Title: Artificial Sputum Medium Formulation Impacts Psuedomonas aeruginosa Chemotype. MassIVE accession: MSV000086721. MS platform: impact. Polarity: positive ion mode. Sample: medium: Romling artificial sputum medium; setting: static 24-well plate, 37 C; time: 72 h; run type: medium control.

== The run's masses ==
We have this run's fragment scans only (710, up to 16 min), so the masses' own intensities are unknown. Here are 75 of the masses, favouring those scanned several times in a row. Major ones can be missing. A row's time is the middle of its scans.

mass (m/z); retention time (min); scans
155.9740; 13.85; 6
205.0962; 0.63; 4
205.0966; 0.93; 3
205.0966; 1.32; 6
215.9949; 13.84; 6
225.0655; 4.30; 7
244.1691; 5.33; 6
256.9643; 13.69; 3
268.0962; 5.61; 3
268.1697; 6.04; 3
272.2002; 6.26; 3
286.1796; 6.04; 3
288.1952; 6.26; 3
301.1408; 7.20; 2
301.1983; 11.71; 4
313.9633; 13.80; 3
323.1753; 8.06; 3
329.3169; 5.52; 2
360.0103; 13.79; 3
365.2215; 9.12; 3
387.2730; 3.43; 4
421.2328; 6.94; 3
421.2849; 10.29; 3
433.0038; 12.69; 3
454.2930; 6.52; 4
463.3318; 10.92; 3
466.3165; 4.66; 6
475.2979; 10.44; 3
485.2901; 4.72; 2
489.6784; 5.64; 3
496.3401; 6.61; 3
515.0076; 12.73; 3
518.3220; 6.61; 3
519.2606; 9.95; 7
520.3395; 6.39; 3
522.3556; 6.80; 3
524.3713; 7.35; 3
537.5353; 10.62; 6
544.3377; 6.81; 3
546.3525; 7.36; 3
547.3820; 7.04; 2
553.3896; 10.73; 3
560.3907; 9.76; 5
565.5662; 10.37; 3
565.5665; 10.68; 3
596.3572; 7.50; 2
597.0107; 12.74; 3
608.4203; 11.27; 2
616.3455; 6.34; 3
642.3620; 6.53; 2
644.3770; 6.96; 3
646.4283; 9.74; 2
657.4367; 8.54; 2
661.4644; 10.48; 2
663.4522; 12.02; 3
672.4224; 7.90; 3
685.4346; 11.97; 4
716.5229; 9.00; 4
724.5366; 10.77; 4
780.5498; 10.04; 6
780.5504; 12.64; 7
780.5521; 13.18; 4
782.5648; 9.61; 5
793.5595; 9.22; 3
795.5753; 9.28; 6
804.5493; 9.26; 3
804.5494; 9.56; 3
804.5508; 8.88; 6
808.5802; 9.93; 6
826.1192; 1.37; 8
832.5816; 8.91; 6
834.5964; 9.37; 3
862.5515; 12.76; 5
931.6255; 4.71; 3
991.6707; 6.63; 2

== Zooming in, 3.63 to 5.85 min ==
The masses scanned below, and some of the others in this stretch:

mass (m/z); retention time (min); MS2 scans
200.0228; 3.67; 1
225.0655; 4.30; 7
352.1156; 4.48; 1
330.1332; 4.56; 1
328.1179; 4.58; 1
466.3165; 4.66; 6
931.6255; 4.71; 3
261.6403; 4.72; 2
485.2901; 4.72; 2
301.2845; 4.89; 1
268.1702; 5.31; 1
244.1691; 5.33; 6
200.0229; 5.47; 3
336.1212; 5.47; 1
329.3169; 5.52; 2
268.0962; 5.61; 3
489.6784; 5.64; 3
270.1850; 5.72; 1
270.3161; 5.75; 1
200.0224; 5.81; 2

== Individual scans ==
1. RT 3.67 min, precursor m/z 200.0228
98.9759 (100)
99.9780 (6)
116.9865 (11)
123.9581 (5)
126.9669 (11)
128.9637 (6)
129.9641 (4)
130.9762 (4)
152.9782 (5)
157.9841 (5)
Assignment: Reads as inorganic or metal-containing ion.

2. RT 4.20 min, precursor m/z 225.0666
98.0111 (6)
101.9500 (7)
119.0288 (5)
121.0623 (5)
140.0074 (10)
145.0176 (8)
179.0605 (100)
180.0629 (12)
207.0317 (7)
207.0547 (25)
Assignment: [M+H]+ of C13H8N2O2; best candidate, uncertain: phenazine-1-carboxylic acid, O=C(O)c1cccc2nc3ccccc3nc12.
Structure candidates for C13H8N2O2 [M+H]+, most likely first: phenazine-1-carboxylic acid, O=C(O)c1cccc2nc3ccccc3nc12 0.64; phenazine-2-carboxylic acid, O=C(O)c1ccc2nc3ccccc3nc2c1 0.05; something else 0.31
Assigned peaks: 207.0547 C13H7N2O+ loss of H2O; 179.0605 C12H7N2+ loss of CH2O2

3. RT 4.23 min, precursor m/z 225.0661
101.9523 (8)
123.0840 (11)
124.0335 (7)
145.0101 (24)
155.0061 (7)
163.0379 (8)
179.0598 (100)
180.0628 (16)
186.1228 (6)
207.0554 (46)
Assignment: [M+H]+ of C13H8N2O2; best candidate, uncertain: phenazine-1-carboxylic acid, O=C(O)c1cccc2nc3ccccc3nc12.
Structure candidates for C13H8N2O2 [M+H]+, most likely first: phenazine-1-carboxylic acid, O=C(O)c1cccc2nc3ccccc3nc12 0.64; phenazine-2-carboxylic acid, O=C(O)c1ccc2nc3ccccc3nc2c1 0.07; something else 0.29
Assigned peaks: 207.0554 C13H7N2O+ loss of H2O; 179.0598 C12H7N2+ loss of CH2O2

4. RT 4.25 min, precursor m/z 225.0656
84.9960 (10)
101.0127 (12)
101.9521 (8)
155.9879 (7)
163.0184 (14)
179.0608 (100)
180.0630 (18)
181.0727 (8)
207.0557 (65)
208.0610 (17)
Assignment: [M+H]+ of C13H8N2O2; best candidate, uncertain: phenazine-1-carboxylic acid, O=C(O)c1cccc2nc3ccccc3nc12. A better scan would help confirm this.
Structure candidates for C13H8N2O2 [M+H]+, most likely first: phenazine-1-carboxylic acid, O=C(O)c1cccc2nc3ccccc3nc12 0.60; phenazine-2-carboxylic acid, O=C(O)c1ccc2nc3ccccc3nc2c1 0.06; something else 0.34
Assigned peaks: 207.0557 C13H7N2O+ loss of H2O; 179.0608 C12H7N2+ loss of CH2O2

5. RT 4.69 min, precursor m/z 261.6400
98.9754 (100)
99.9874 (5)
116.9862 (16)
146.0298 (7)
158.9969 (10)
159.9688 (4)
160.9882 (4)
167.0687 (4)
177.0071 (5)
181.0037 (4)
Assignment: Reads as inorganic or metal-containing ion.

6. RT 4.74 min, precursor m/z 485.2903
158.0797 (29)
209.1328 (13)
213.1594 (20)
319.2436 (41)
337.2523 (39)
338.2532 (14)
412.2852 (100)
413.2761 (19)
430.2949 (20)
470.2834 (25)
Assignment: Not annotated.

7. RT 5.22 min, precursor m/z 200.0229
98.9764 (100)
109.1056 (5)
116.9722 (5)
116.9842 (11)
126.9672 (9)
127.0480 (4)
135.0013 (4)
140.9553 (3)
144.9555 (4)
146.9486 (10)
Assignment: Reads as inorganic or metal-containing ion.

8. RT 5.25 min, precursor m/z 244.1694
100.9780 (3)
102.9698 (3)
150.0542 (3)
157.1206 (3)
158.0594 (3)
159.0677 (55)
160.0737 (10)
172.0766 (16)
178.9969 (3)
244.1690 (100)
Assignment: Ion C16H22NO+, likely [M+H]+ of C16H21NO; structure open. A better scan would help confirm this.
Structure candidates for C16H21NO [M+H]+, most likely first: HHQ, CCCCCCCc1cc(=O)c2ccccc2[nH]1 0.18; 2-(5-methylhexyl)-1H-quinolin-4-one, CC(C)CCCCc1cc(=O)c2ccccc2[nH]1 0.16; something else 0.66
Assigned peaks: 244.1690 C16H22NO+ precursor; 172.0766 C11H10NO+ loss of C5H12; 159.0677 C10H9NO+•; 158.0594 C10H8NO+ loss of C6H14

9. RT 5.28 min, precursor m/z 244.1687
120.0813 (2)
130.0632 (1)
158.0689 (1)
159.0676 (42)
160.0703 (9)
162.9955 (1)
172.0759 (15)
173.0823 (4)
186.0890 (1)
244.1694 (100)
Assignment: Tentatively HHQ, CCCCCCCc1cc(=O)c2ccccc2[nH]1 or a related isomer (C16H21NO, [M+H]+). A better scan would help confirm this.
Structure candidates for C16H21NO [M+H]+, most likely first: HHQ, CCCCCCCc1cc(=O)c2ccccc2[nH]1 0.39; 2-(5-methylhexyl)-1H-quinolin-4-one, CC(C)CCCCc1cc(=O)c2ccccc2[nH]1 0.19; something else 0.42
Assigned peaks: 244.1694 C16H22NO+ precursor; 172.0759 C11H10NO+ loss of C5H12; 159.0676 C10H9NO+•; 120.0813 C8H10N+ loss of C8H12O

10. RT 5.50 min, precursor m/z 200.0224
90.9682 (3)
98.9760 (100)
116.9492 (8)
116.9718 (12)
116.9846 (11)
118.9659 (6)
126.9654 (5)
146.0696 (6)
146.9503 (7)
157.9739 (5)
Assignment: Reads as inorganic or metal-containing ion.

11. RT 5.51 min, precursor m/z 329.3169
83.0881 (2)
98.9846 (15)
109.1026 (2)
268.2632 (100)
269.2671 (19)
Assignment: Tentatively N,N-dimethyl-3-(tetradecanoylamino)propan-1-amine oxide, CCCCCCCCCCCCCC(=O)NCCC[N+](C)(C)[O-] or a related isomer (C19H40N2O2, [M+H]+).
Assigned peaks: 268.2632 C17H34NO+ loss of C2H7NO

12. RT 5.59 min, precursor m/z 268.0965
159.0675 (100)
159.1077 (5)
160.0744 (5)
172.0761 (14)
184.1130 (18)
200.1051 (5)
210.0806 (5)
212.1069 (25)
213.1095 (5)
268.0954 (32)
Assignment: Composition C16H14NO3+; not identified further.
Assigned peaks: 268.0954 C16H14NO3+ precursor; 212.1069 C14H14NO+ loss of C2O2; 184.1130 C13H14N+ loss of C3O3; 172.0761 C11H10NO+ loss of C5H4O2; 159.0675 C10H9NO+•

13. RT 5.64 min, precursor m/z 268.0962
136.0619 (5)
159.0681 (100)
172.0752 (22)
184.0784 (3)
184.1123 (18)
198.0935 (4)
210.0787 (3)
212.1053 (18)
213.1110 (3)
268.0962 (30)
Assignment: Composition C16H14NO3+; not identified further.
Assigned peaks: 268.0962 C16H14NO3+ precursor; 184.1123 C13H14N+ loss of C3O3; 172.0752 C11H10NO+ loss of C5H4O2; 159.0681 C10H9NO+•

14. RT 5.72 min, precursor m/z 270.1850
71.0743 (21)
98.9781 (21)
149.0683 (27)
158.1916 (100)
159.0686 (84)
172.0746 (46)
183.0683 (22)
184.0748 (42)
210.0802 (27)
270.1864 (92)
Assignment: Unassigned.

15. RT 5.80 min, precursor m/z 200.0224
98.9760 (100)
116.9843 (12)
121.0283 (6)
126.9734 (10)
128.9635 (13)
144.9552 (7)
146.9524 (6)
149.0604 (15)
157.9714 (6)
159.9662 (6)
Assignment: Reads as inorganic or metal-containing ion.

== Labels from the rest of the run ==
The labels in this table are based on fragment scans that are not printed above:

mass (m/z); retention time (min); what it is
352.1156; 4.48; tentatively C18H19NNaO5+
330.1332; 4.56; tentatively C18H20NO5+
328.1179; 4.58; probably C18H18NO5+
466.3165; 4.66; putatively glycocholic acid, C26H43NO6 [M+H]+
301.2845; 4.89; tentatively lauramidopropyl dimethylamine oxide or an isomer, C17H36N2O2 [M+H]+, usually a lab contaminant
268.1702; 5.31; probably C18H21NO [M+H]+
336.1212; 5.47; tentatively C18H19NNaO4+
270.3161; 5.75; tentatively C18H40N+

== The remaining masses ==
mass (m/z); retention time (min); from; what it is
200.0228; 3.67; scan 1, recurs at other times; probably an inorganic or metal-containing ion (perhaps background, or a peak's tail)
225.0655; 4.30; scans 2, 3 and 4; tentatively phenazine-1-carboxylic acid, C13H8N2O2 [M+H]+
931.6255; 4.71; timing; probably [2M+H]+ of the molecule that gives 466.3165 (putatively glycocholic acid)
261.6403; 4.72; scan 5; probably an inorganic or metal-containing ion
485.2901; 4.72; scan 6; no label
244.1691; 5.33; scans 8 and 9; tentatively HHQ or an isomer, C16H21NO [M+H]+
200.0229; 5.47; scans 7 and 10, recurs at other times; probably an inorganic or metal-containing ion (perhaps background, or a peak's tail)
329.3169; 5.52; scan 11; tentatively N,N-dimethyl-3-(tetradecanoylamino)propan-1-amine oxide or an isomer, C19H40N2O2 [M+H]+, usually a lab contaminant
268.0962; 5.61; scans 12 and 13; C16H14NO3+
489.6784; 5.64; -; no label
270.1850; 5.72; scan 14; no label
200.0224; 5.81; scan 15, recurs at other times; probably an inorganic or metal-containing ion (perhaps background, or a peak's tail)

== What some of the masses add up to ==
- At 4.66 min, 2 masses probably come from one molecule, putatively glycocholic acid (C26H43NO6): 466.3165 [M+H]+ and 931.6255 [2M+H]+.